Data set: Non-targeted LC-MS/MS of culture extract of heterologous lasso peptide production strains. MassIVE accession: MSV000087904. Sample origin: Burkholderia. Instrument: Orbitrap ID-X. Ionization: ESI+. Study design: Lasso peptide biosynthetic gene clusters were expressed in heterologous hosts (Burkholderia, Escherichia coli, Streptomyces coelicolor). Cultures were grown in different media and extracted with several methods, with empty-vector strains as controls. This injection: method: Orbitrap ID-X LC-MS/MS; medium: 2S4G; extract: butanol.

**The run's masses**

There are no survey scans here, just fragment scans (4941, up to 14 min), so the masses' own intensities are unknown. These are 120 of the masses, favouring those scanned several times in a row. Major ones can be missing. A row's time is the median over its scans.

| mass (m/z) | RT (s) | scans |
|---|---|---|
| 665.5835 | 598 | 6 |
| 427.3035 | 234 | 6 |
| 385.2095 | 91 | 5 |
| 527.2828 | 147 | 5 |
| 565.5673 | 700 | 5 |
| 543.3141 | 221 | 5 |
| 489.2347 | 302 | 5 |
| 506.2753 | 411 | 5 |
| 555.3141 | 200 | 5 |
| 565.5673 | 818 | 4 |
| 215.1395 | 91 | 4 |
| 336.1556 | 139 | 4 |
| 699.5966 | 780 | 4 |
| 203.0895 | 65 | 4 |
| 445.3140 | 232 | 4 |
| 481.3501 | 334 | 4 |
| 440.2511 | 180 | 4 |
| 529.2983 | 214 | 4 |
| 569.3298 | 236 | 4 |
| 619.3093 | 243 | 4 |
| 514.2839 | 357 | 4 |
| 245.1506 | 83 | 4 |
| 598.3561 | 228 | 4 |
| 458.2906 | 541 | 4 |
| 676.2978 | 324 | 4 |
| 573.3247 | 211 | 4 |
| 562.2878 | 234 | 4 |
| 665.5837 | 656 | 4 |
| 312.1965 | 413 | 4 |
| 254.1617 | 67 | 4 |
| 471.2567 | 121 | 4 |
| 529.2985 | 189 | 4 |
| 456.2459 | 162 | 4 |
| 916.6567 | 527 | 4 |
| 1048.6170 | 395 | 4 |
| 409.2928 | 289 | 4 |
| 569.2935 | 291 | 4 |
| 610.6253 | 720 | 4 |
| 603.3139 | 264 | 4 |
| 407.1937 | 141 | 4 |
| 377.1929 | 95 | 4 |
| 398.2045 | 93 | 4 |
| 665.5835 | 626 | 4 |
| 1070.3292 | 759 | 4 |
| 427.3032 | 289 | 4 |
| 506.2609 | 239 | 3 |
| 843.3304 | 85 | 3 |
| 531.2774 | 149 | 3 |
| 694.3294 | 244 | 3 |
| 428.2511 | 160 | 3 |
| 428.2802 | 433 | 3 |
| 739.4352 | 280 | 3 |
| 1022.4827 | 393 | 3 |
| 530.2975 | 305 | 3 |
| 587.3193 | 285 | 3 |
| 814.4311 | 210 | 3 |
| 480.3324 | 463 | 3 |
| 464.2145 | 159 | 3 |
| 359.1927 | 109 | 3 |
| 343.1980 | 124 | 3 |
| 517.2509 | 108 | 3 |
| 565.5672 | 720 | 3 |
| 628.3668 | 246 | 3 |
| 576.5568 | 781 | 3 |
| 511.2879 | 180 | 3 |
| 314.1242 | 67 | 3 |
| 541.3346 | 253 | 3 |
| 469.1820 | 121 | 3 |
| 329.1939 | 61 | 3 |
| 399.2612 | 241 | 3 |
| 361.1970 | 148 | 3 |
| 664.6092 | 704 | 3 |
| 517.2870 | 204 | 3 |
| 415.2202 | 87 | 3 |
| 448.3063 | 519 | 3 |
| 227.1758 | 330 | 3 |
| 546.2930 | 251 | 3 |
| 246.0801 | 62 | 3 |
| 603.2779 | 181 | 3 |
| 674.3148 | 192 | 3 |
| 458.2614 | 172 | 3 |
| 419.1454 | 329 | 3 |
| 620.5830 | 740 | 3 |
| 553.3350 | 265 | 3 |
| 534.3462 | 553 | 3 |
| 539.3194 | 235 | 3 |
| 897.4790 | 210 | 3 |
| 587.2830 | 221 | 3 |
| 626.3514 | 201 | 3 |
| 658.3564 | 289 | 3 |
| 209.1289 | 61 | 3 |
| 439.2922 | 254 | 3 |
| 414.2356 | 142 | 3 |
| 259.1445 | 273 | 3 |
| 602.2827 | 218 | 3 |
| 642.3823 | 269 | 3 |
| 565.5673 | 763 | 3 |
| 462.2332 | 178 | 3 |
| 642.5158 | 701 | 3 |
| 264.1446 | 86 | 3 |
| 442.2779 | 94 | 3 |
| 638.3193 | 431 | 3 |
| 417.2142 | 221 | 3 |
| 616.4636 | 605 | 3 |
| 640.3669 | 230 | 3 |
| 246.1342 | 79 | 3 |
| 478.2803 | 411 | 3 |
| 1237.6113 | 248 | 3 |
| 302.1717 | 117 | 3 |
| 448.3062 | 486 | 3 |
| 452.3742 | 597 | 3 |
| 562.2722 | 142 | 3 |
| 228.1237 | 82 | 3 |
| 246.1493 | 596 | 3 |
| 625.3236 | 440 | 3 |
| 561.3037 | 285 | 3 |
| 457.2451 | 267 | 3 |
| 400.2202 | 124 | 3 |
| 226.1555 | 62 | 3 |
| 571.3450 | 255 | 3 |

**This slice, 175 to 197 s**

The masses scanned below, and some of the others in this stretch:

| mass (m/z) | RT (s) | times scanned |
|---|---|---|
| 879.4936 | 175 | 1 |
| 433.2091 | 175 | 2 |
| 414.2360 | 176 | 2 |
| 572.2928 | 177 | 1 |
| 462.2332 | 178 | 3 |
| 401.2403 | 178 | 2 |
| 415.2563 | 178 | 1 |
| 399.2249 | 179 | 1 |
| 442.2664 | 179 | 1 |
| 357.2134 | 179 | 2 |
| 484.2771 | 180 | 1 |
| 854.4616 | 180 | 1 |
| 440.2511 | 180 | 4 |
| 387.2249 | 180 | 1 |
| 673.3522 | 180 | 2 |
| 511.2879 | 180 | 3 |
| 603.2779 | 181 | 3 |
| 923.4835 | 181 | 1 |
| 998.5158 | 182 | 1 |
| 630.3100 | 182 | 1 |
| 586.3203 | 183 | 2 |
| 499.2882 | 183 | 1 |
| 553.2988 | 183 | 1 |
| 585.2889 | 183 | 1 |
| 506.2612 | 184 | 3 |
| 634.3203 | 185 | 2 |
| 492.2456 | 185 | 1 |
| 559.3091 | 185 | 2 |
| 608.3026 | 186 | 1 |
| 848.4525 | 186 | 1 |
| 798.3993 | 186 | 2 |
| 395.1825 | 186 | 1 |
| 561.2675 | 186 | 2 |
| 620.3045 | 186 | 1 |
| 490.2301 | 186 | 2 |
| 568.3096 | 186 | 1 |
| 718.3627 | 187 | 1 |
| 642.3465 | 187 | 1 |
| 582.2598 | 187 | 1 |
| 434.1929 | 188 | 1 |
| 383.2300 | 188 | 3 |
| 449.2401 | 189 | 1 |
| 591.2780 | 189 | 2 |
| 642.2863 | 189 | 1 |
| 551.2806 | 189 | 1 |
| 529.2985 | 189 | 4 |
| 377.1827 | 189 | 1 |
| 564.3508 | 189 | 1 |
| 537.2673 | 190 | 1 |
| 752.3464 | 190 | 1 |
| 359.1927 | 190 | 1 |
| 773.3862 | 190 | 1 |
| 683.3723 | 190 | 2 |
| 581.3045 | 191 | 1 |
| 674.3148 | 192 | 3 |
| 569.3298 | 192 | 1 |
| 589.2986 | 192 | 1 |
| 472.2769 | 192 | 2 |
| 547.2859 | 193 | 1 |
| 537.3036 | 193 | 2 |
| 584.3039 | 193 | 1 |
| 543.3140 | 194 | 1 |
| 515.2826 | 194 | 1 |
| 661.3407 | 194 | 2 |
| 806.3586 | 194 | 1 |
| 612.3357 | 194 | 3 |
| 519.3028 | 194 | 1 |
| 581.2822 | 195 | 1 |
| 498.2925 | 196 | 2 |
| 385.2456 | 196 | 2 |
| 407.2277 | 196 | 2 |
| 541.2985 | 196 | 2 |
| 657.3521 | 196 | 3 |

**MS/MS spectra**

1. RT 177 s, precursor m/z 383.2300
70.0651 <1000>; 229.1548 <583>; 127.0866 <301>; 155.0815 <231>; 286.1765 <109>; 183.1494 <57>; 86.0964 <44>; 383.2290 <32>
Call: Likely formula C18H30N4O5 ([M+H]+, ion C18H31N4O5+). Class: Polypeptides.
Structure candidates for C18H30N4O5 [M+H]+, most likely first:
  CC(C)CC(NC(=O)C1CCCN1C(=O)C1CCCN1C(=O)CN)C(=O)O (in silico), p=10%
  CCC(C)C(NC(=O)C1CCCN1C(=O)C1CCCN1C(=O)CN)C(=O)O (in silico), p=6%
  not listed, p=84%
Peak assignments:
  70.0651 C4H8N+
  86.0964 C5H12N+
  127.0866 C6H11N2O+
  155.0815 C7H11N2O2+
  183.1494 C10H19N2O+
  229.1548 C11H21N2O3+
  286.1765 C13H24N3O4+ loss of C5H7NO
  383.2290 precursor

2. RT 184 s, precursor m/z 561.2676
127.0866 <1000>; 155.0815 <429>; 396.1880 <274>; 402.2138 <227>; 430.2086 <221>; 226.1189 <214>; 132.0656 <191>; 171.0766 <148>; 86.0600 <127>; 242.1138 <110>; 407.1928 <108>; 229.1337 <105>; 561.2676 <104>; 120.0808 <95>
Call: Likely formula C26H36N6O8 ([M+H]+, ion C26H37N6O8+). Class: Polypeptides.
Peak assignments:
  86.0600 C4H8NO+
  120.0808 C8H10N+
  127.0866 C6H11N2O+
  132.0656 C5H10NO3+
  155.0815 C7H11N2O2+
  171.0766 C7H11N2O3+
  226.1189 C10H16N3O3+
  229.1337 C14H17N2O+
  242.1138 C10H16N3O4+
  396.1880 C17H26N5O6+
  407.1928 C19H27N4O6+
  430.2086 C21H28N5O5+
  561.2676 precursor

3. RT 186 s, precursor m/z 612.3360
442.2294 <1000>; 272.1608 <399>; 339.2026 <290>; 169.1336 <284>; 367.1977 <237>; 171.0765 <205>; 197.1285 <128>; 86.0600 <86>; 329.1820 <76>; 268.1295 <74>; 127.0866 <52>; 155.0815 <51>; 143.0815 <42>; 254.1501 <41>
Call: Ion formula probably C27H46N7O9+.
Peak assignments:
  86.0600 C4H8NO+
  127.0866 C6H11N2O+
  143.0815 C6H11N2O2+
  155.0815 C7H11N2O2+
  169.1336 C9H17N2O+
  171.0765 C7H11N2O3+
  197.1285 C10H17N2O2+
  254.1501 C12H20N3O3+
  268.1295 C12H18N3O4+
  272.1608 C12H22N3O4+
  442.2294 C19H32N5O7+

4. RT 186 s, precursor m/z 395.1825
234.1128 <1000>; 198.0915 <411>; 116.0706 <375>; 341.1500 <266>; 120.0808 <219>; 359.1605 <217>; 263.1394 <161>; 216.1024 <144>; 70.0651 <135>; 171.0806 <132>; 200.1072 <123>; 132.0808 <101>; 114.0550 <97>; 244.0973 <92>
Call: Likely formula C19H26N2O7 ([M+H]+, ion C19H27N2O7+).
Peak assignments:
  70.0651 C4H8N+
  114.0550 C5H8NO2+
  116.0706 C5H10NO2+
  120.0808 C8H10N+
  132.0808 C9H10N+
  171.0806 C12H11O+
  198.0915 C13H12NO+
  200.1072 C13H14NO+
  216.1024 C13H14NO2+
  234.1128 C13H16NO3+
  244.0973 C14H14NO3+
  263.1394 C14H19N2O3+
  341.1500 C19H21N2O4+ loss of 3 H2O
  359.1605 C19H23N2O5+ loss of 2 H2O

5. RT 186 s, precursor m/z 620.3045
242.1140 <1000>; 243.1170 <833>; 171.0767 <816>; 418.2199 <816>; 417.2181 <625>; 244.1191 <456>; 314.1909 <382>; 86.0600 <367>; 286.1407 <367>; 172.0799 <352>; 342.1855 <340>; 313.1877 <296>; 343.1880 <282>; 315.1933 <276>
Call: Ion formula probably C28H42N7O9+. This ion alone may not settle the call.
Peak assignments:
  86.0600 C4H8NO+
  171.0767 C7H11N2O3+
  243.1170 C19H15+
  313.1877 C14H25N4O4+
  314.1909 C23H24N+
  315.1933 C16H23N6O+
  343.1880 C17H23N6O2+

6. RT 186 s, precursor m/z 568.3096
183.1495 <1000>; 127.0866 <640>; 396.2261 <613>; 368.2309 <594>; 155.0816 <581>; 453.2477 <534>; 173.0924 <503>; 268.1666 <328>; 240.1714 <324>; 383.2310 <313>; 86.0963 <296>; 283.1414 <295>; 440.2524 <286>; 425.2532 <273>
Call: Tentatively CC(C)CC(N)C(=O)NCC(=O)NCC(=O)N1CCCC1C(=O)NCC(=O)NC(C)C(=O)N1CCCC1C(=O)O or a related isomer (C25H41N7O8, [M+H]+).
Peak assignments:
  86.0963 C5H12N+
  127.0866 C6H11N2O+
  155.0816 C7H11N2O2+
  173.0924 C7H13N2O3+
  183.1495 C10H19N2O+
  240.1714 C12H22N3O2+
  268.1666 C13H22N3O3+
  283.1414 C14H21NO5+•
  396.2261 C20H32N2O6+•

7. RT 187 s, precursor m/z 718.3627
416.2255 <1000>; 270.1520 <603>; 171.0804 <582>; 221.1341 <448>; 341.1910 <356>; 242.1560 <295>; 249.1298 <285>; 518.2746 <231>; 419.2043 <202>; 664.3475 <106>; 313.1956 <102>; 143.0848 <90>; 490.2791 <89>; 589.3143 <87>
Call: Likely formula C30H51N7O13 ([M+H]+, ion C30H52N7O13+). This scan alone may not settle the call.
Peak assignments:
  143.0848 C11H11+
  171.0804 C12H11O+
  249.1298 C7H17N6O4+
  313.1956 C24H25+

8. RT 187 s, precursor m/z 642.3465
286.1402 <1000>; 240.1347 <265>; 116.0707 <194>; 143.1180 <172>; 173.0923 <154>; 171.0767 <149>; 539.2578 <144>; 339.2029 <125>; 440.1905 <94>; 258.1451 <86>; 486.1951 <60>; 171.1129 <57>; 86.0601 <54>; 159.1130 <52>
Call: Likely formula C28H47N7O10 ([M+H]+, ion C28H48N7O10+). Class: Carboxylic acids and derivatives.
Peak assignments:
  86.0601 C4H8NO+
  116.0707 C5H10NO2+
  143.1180 C7H15N2O+
  159.1130 C7H15N2O2+
  171.0767 C7H11N2O3+
  171.1129 C8H15N2O2+
  173.0923 C7H13N2O3+
  240.1347 C11H18N3O3+
  258.1451 C11H20N3O4+
  286.1402 C12H20N3O5+
  486.1951 C18H28N7O9+
  539.2578 C24H37N5O9+•

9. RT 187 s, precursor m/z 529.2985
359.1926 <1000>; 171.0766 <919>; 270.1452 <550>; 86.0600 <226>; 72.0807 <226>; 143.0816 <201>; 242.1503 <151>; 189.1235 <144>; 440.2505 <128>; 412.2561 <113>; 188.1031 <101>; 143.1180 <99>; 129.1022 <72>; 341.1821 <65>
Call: Likely formula C23H40N6O8 ([M+H]+, ion C23H41N6O8+). Class: Carboxylic acids and derivatives.
Peak assignments:
  72.0807 C4H10N+
  86.0600 C4H8NO+
  129.1022 C6H13N2O+
  143.0816 C6H11N2O2+
  143.1180 C7H15N2O+
  171.0766 C7H11N2O3+
  188.1031 C7H14N3O3+
  189.1235 C8H17N2O3+
  242.1503 C11H20N3O3+
  270.1452 C12H20N3O4+
  341.1821 C15H25N4O5+
  359.1926 C15H27N4O6+
  412.2561 C19H34N5O5+
  440.2505 C20H34N5O6+ loss of C3H7NO2

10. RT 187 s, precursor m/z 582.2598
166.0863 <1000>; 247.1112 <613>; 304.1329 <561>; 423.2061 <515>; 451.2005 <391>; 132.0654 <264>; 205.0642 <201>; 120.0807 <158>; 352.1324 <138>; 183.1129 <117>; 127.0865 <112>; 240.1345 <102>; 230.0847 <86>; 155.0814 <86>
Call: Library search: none. Ranked ion formulas (unconfirmed): C34H36N3O6+, score 0.18. By mass alone: 155.0814 C7H11N2O2+, 132.0654 C5H10NO3+, 127.0865 C6H11N2O+, 120.0807 C8H10N+. Possible markers: 120.0807 (phenylalanine immonium).

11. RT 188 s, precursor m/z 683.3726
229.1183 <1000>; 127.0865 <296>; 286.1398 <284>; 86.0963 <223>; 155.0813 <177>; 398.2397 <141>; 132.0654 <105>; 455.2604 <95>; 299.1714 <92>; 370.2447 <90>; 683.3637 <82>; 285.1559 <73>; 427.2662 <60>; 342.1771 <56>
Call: Likely formula C30H50N8O10 ([M+H]+, ion C30H51N8O10+). This scan alone may not settle the call.
Peak assignments:
  86.0963 C5H12N+
  127.0865 C6H11N2O+
  132.0654 C5H10NO3+
  155.0813 C7H11N2O2+
  229.1183 C10H17N2O4+
  285.1559 C12H21N4O4+
  286.1398 C12H20N3O5+
  299.1714 C13H23N4O4+

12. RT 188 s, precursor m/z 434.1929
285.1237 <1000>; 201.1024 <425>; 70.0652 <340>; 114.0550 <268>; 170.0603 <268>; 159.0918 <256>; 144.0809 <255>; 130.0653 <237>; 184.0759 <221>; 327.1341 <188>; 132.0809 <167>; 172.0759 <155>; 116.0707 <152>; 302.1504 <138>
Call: Likely formula C21H27N3O7 ([M+H]+, ion C21H28N3O7+).
Structure candidates for C21H27N3O7 [M+H]+, most likely first:
  NC(Cc1cn(C2OC(CO)C(O)C2O)c2ccccc12)C(=O)N1CCCC1C(=O)O (in silico), p=16%
  not listed, p=84%
Peak assignments:
  70.0652 C4H8N+
  114.0550 C5H8NO2+
  116.0707 C5H10NO2+
  130.0653 C9H8N+
  132.0809 C9H10N+
  144.0809 C10H10N+
  159.0918 C10H11N2+
  170.0603 C11H8NO+
  172.0759 C11H10NO+
  184.0759 C12H10NO+
  201.1024 C12H13N2O+
  285.1237 C16H17N2O3+
  302.1504 C16H20N3O3+
  327.1341 C18H19N2O4+

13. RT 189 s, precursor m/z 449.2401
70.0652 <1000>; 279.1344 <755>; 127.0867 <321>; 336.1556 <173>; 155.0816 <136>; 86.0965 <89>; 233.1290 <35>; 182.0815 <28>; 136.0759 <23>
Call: Likely formula C22H32N4O6 ([M+H]+, ion C22H33N4O6+). Class: Polypeptides.
Structure candidates for C22H32N4O6 [M+H]+, most likely first:
  CCC(C)C(NC(=O)CN)C(=O)N1CCCC1C(=O)NC(Cc1ccc(O)cc1)C(=O)O (in silico), p=9%
  CC(C)CC(NC(=O)CN)C(=O)N1CCCC1C(=O)NC(Cc1ccc(O)cc1)C(=O)O (in silico), p=3%
  not listed, p=88%
Peak assignments:
  70.0652 C4H8N+
  86.0965 C5H12N+
  127.0867 C6H11N2O+
  155.0816 C7H11N2O2+
  279.1344 C14H19N2O4+
  336.1556 C16H22N3O5+

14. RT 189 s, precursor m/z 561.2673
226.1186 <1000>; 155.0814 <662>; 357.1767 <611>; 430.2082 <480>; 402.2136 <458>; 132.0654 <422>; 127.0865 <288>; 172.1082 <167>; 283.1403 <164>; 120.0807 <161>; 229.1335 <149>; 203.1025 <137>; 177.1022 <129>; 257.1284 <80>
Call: Likely formula C26H36N6O8 ([M+H]+, ion C26H37N6O8+).
Peak assignments:
  120.0807 C8H10N+
  127.0865 C6H11N2O+
  132.0654 C5H10NO3+
  155.0814 C7H11N2O2+
  172.1082 C7H14N3O2+
  177.1022 C10H13N2O+
  203.1025 C8H15N2O4+
  226.1186 C10H16N3O3+
  229.1335 C14H17N2O+
  257.1284 C15H17N2O2+
  283.1403 C12H19N4O4+
  357.1767 C15H25N4O6+
  430.2082 C21H28N5O5+

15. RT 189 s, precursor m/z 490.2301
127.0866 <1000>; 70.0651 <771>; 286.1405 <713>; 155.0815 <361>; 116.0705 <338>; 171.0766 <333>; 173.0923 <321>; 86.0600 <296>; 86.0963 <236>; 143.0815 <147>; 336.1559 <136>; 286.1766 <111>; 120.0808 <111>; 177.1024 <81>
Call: Likely formula C23H31N5O7 ([M+H]+, ion C23H32N5O7+).
Structure candidates for C23H31N5O7 [M+H]+, most likely first:
  Gly-Phe-Hyp-Gly-Pro, NCC(=O)NC(Cc1ccccc1)C(=O)N1CC(O)CC1C(=O)NCC(=O)N1CCCC1C(=O)O, p=49%
  NCC(=O)N1CCCC1C(=O)N1CC(O)CC1C(=O)NCC(=O)NC(Cc1ccccc1)C(=O)O (in silico), p=6%
  not listed, p=45%
Peak assignments:
  70.0651 C4H8N+
  86.0600 C4H8NO+
  86.0963 C5H12N+
  116.0705 C5H10NO2+
  120.0808 C8H10N+
  127.0866 C6H11N2O+
  143.0815 C6H11N2O2+
  155.0815 C7H11N2O2+
  171.0766 C7H11N2O3+
  173.0923 C7H13N2O3+
  177.1024 C10H13N2O+
  286.1405 C12H20N3O5+
  286.1766 C13H24N3O4+
  336.1559 C16H22N3O5+

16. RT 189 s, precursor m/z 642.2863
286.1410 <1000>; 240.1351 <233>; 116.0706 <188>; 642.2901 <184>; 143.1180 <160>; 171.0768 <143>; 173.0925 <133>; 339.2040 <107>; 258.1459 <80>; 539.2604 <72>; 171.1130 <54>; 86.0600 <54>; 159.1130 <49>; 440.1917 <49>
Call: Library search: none. No confident formula. By mass alone: 173.0925 C7H13N2O3+, 171.1130 C8H15N2O2+, 171.0768 C7H11N2O3+, 143.1180 C7H15N2O+, 116.0706 C5H10NO2+, 86.0600 C4H8NO+.

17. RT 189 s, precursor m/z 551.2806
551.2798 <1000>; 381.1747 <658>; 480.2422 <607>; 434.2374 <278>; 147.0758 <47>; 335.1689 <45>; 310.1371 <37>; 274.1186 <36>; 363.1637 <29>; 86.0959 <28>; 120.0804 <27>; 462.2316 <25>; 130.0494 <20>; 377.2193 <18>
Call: Appears at about the same time as scan 9, and the two masses fit one molecule, C23H40N6O8, as [M+H]+ there and [M+Na]+ here. The ion is then C23H40N6NaO8+.
Peak assignments:
  86.0959 C5H12N+
  120.0804 C8H10N+
  147.0758 C5H11N2O3+
  274.1186 C14H16N3O3+
  381.1747 C15H26N4NaO6+
  434.2374 C19H33N5NaO5+
  480.2422 C20H35N5NaO7+ loss of C3H5NO
  551.2798 precursor

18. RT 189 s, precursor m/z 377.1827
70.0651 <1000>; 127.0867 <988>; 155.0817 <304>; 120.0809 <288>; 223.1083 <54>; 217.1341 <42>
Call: Likely formula C18H24N4O5 ([M+H]+, ion C18H25N4O5+).
Structure candidates for C18H24N4O5 [M+H]+, most likely first:
  NCC(=O)N1CCCC1C(=O)NC(Cc1ccccc1)C(=O)NCC(=O)O (in silico), p=20%
  not listed, p=80%
Peak assignments:
  70.0651 C4H8N+
  120.0809 C8H10N+
  127.0867 C6H11N2O+
  155.0817 C7H11N2O2+
  217.1341 C13H17N2O+
  223.1083 C11H15N2O3+

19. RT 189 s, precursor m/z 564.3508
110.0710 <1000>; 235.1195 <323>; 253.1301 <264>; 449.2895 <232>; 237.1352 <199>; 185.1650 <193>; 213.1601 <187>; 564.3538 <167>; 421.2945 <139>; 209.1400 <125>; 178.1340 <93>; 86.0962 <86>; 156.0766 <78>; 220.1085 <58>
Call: Likely formula C27H45N7O6 ([M+H]+, ion C27H46N7O6+).
Peak assignments:
  86.0962 C5H12N+
  110.0710 C5H8N3+
  156.0766 C6H10N3O2+
  178.1340 C10H16N3+
  185.1650 C10H21N2O+
  209.1400 C10H17N4O+
  213.1601 C11H21N2O2+
  220.1085 C11H14N3O2+
  235.1195 C11H15N4O2+
  237.1352 C11H17N4O2+
  253.1301 C11H17N4O3+
  564.3538 precursor

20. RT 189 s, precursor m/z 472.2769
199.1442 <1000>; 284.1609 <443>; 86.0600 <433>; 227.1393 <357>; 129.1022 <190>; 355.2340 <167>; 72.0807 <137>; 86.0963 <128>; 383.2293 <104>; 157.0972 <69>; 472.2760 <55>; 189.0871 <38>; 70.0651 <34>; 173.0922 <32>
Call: Likely formula C21H37N5O7 ([M+H]+, ion C21H38N5O7+). Class: Polypeptides.
Peak assignments:
  72.0807 C4H10N+
  86.0600 C4H8NO+
  86.0963 C5H12N+
  129.1022 C6H13N2O+
  157.0972 C7H13N2O2+
  199.1442 C10H19N2O2+
  227.1393 C11H19N2O3+
  284.1609 C13H22N3O4+
  355.2340 C17H31N4O4+
  383.2293 C18H31N4O5+ loss of C3H7NO2
  472.2760 precursor

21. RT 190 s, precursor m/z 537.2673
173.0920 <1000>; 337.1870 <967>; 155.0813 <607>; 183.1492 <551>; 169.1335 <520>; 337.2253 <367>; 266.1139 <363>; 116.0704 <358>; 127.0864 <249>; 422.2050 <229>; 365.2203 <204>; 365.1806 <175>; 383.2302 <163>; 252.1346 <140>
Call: Likely formula C24H36N6O8 ([M+H]+, ion C24H37N6O8+). Class: Polypeptides.
Structure candidates for C24H36N6O8 [M+H]+, most likely first:
  CC(C)C(NC(=O)C1CCCN1C(=O)CNC(=O)C1CCC(=O)N1)C(=O)NCC(=O)N1CCCC1C(=O)O (in silico), p=15%
  not listed, p=85%
Peak assignments:
  116.0704 C5H10NO2+
  127.0864 C6H11N2O+
  155.0813 C7H11N2O2+
  169.1335 C9H17N2O+
  173.0920 C7H13N2O3+
  183.1492 C10H19N2O+
  252.1346 C12H18N3O3+
  266.1139 C12H16N3O4+

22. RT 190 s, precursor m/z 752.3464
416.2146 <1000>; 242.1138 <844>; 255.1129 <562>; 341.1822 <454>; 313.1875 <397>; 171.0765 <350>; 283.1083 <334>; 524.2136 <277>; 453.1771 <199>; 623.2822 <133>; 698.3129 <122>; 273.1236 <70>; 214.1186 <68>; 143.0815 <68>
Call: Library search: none. No confident formula. Losses from the precursor: 3 H2O to 698.3129. By mass alone: 171.0765 C7H11N2O3+, 143.0815 C6H11N2O2+.

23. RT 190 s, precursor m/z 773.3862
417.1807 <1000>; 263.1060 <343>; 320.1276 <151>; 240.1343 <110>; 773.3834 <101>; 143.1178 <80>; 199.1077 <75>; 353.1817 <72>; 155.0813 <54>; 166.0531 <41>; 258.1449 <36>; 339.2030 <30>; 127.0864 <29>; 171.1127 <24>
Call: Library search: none. No confident formula. By mass alone: 155.0813 C7H11N2O2+, 143.1178 C7H15N2O+.

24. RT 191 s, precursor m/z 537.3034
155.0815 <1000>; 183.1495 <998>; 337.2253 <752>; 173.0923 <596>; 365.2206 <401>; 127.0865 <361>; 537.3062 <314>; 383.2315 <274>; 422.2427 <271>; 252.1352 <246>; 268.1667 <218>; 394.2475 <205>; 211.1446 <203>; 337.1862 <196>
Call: Tentatively CCC(C)C(NC(=O)C1CCCN1C(=O)CNC(=O)C1CCCN1)C(=O)NCC(=O)N1CCCC1C(=O)O or a related isomer (C25H40N6O7, [M+H]+). Class: Polypeptides.
Structure candidates for C25H40N6O7 [M+H]+, most likely first:
  CCC(C)C(NC(=O)C1CCCN1C(=O)CNC(=O)C1CCCN1)C(=O)NCC(=O)N1CCCC1C(=O)O, p=29%
  CC(C)CC(NC(=O)C1CCCN1C(=O)CNC(=O)C1CCCN1)C(=O)NCC(=O)N1CCCC1C(=O)O (in silico), p=7%
  not listed, p=64%
Peak assignments:
  127.0865 C6H11N2O+
  155.0815 C7H11N2O2+
  173.0923 C7H13N2O3+
  183.1495 C10H19N2O+
  211.1446 C11H19N2O2+
  252.1352 C12H18N3O3+
  268.1667 C13H22N3O3+
  337.1862 C16H25N4O4+
  365.2206 C20H31NO5+•
  537.3062 precursor

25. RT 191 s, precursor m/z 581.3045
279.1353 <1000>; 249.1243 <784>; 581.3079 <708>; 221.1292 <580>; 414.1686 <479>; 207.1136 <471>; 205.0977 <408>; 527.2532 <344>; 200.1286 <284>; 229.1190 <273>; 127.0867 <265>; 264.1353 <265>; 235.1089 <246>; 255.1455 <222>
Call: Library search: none. Ranked ion formulas (unconfirmed): C25H41N8O8+, score 0.11. By mass alone: 127.0867 C6H11N2O+.

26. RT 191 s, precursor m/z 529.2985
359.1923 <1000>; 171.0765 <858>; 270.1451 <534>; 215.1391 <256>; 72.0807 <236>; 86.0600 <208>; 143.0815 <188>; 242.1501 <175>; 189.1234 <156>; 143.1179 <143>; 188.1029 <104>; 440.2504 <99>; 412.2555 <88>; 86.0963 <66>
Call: Likely formula C23H40N6O8 ([M+H]+, ion C23H41N6O8+). Class: Carboxylic acids and derivatives.
Peak assignments:
  72.0807 C4H10N+
  86.0600 C4H8NO+
  86.0963 C5H12N+
  143.0815 C6H11N2O2+
  143.1179 C7H15N2O+
  171.0765 C7H11N2O3+
  188.1029 C7H14N3O3+
  189.1234 C8H17N2O3+
  215.1391 C10H19N2O3+
  242.1501 C11H20N3O3+
  270.1451 C12H20N3O4+
  359.1923 C15H27N4O6+
  412.2555 C19H34N5O5+
  440.2504 C20H34N5O6+ loss of C3H7NO2

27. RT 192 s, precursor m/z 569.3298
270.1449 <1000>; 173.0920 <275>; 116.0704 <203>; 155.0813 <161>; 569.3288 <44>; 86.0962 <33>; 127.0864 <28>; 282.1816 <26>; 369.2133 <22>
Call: Ion formula probably C26H45N6O8+.
Peak assignments:
  116.0704 C5H10NO2+
  155.0813 C7H11N2O2+
  173.0920 C7H13N2O3+
  270.1449 C12H20N3O4+
  569.3288 precursor

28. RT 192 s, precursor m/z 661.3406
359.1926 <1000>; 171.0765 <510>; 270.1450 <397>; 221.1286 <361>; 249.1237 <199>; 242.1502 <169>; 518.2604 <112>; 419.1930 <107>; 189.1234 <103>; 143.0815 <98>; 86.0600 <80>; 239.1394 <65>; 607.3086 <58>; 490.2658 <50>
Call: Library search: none. Ranked ion formulas (unconfirmed): C28H49N6O12+, score 0.48. By mass alone: 171.0765 C7H11N2O3+, 143.0815 C6H11N2O2+, 86.0600 C4H8NO+.

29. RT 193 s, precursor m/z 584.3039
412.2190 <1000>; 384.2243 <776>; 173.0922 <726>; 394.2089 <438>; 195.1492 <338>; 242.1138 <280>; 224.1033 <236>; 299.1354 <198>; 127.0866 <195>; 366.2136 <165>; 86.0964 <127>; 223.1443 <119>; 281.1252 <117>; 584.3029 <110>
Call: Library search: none. Ranked ion formulas (unconfirmed): C25H42N7O9+, score 0.19. By mass alone: 173.0922 C7H13N2O3+, 127.0866 C6H11N2O+, 86.0964 C5H12N+.

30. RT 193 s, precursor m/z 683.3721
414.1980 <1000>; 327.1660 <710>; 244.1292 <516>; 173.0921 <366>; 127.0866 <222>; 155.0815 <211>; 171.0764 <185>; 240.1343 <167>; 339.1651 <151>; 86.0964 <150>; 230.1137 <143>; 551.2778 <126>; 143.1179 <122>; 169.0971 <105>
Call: Ion formula probably C30H51N8O10+. This ion alone may not settle the call.
Peak assignments:
  86.0964 C5H12N+
  127.0866 C6H11N2O+
  143.1179 C7H15N2O+
  155.0815 C7H11N2O2+
  169.0971 C8H13N2O2+
  171.0764 C7H11N2O3+
  173.0921 C7H13N2O3+
  230.1137 C9H16N3O4+
  240.1343 C11H18N3O3+
  244.1292 C10H18N3O4+
  339.1651 C14H27O9+
  414.1980 C17H28N5O7+
  551.2778 C20H39N8O10+

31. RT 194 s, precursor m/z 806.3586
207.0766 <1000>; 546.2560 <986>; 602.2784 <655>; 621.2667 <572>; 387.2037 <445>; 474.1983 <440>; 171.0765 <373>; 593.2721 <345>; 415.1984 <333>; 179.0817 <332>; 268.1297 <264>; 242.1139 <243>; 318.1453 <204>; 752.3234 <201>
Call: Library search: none. No confident formula. By mass alone: 171.0765 C7H11N2O3+.

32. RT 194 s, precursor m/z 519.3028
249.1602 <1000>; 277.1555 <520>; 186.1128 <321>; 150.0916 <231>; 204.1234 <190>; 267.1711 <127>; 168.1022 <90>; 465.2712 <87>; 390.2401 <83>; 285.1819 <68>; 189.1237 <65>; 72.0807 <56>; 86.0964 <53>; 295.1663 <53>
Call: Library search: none. No confident formula. By mass alone: 168.1022 C9H14NO2+, 150.0916 C9H12NO+, 86.0964 C5H12N+, 72.0807 C4H10N+.

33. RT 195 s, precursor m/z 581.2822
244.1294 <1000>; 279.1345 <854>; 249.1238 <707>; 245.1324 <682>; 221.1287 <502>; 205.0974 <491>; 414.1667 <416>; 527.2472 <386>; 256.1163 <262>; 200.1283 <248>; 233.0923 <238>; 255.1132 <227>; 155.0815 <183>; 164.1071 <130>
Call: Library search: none. Ranked ion formulas (unconfirmed): C27H41N4O10+, score 0.13. By mass alone: 164.1071 C10H14NO+, 155.0815 C7H11N2O2+.

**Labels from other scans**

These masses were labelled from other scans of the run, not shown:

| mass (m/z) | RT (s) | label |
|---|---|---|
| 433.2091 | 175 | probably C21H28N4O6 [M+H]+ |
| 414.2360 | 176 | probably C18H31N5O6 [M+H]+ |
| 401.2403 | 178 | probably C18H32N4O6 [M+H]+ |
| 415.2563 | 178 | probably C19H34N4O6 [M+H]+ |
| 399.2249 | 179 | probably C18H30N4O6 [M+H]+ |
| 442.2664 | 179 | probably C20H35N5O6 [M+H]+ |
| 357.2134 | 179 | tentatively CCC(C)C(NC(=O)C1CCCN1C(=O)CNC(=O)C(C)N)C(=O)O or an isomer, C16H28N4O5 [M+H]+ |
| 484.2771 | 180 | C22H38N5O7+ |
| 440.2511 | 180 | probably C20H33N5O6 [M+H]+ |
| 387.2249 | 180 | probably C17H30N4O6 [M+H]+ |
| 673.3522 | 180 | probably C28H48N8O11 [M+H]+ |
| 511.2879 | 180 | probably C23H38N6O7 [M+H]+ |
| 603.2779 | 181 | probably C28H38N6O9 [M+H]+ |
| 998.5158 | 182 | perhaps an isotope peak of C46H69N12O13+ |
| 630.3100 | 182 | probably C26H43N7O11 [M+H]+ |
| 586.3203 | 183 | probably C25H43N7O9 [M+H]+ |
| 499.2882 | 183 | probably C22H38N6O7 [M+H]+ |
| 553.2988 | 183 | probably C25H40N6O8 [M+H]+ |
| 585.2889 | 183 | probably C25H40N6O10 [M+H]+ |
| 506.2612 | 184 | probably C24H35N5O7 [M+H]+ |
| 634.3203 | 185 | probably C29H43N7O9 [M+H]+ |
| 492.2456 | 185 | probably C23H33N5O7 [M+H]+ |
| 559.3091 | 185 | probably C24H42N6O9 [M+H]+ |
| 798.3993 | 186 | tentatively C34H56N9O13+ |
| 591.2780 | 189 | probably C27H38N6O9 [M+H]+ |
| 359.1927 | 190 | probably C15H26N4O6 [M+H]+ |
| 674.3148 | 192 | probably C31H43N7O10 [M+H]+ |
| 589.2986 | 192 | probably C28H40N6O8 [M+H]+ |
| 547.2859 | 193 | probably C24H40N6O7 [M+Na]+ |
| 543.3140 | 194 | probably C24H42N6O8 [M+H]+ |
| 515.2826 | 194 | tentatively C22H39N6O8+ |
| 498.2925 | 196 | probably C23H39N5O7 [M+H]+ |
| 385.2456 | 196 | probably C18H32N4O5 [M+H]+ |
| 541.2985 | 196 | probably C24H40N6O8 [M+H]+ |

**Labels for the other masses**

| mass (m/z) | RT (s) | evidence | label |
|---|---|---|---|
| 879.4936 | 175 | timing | probably [2M+H]+ of the molecule that gives 440.2511 (C20H33N5O6) |
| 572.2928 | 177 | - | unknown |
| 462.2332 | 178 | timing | probably [M+Na]+ of the molecule that gives 440.2511 (C20H33N5O6) |
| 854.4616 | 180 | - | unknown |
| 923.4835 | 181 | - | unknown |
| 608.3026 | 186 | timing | probably [M+Na]+ of the molecule that gives 586.3203 (C25H43N7O9) |
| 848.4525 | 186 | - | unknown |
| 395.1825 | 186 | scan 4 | probably C19H26N2O7 [M+H]+ |
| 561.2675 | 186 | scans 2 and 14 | probably C26H36N6O8 [M+H]+ |
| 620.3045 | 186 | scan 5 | tentatively C28H42N7O9+ |
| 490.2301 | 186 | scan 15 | probably C23H31N5O7 [M+H]+ |
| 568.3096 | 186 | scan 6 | tentatively CC(C)CC(N)C(=O)NCC(=O)NCC(=O)N1CCCC1C(=O)NCC(=O)NC(C)C(=O)N1CCCC1C(=O)O or an isomer, C25H41N7O8 [M+H]+ |
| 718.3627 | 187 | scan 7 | probably C30H51N7O13 [M+H]+ |
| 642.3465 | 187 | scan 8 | probably C28H47N7O10 [M+H]+ |
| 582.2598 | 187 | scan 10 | unknown |
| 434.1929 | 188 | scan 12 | probably C21H27N3O7 [M+H]+ |
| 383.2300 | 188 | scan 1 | probably C18H30N4O5 [M+H]+ |
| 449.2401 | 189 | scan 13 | probably C22H32N4O6 [M+H]+ |
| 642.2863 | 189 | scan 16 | unknown |
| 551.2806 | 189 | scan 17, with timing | probably [M+Na]+ of the molecule that gives 529.2985 (C23H40N6O8) |
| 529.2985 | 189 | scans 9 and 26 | probably C23H40N6O8 [M+H]+ |
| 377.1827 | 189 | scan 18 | probably C18H24N4O5 [M+H]+ |
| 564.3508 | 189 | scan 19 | probably C27H45N7O6 [M+H]+ |
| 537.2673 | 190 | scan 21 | probably C24H36N6O8 [M+H]+ |
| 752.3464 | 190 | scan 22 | unknown |
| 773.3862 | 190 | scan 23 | unknown |
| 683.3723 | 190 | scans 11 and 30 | probably C30H50N8O10 [M+H]+ |
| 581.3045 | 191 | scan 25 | unknown |
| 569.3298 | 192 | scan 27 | tentatively C26H45N6O8+ |
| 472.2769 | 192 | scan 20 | probably C21H37N5O7 [M+H]+ |
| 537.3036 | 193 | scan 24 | tentatively CCC(C)C(NC(=O)C1CCCN1C(=O)CNC(=O)C1CCCN1)C(=O)NCC(=O)N1CCCC1C(=O)O or an isomer, C25H40N6O7 [M+H]+ |
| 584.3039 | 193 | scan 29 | unknown |
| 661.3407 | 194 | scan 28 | unknown |
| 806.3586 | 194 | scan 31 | unknown |
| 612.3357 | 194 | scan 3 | tentatively C27H46N7O9+ |
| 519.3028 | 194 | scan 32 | unknown |
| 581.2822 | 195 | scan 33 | unknown |
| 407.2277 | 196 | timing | probably [M+Na]+ of the molecule that gives 385.2456 (C18H32N4O5) |
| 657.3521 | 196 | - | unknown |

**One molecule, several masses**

- At 180 s, 3 masses probably come from one molecule, C20H33N5O6: 440.2511 [M+H]+, 462.2332 [M+Na]+ and 879.4936 [2M+H]+.
- At 183 s, 2 masses probably come from one molecule, C25H43N7O9: 586.3203 [M+H]+ and 608.3026 [M+Na]+.
- At 189 s, 2 masses probably come from one molecule, C23H40N6O8: 529.2985 [M+H]+ and 551.2806 [M+Na]+.
- At 196 s, 2 masses probably come from one molecule, C18H32N4O5: 385.2456 [M+H]+ and 407.2277 [M+Na]+.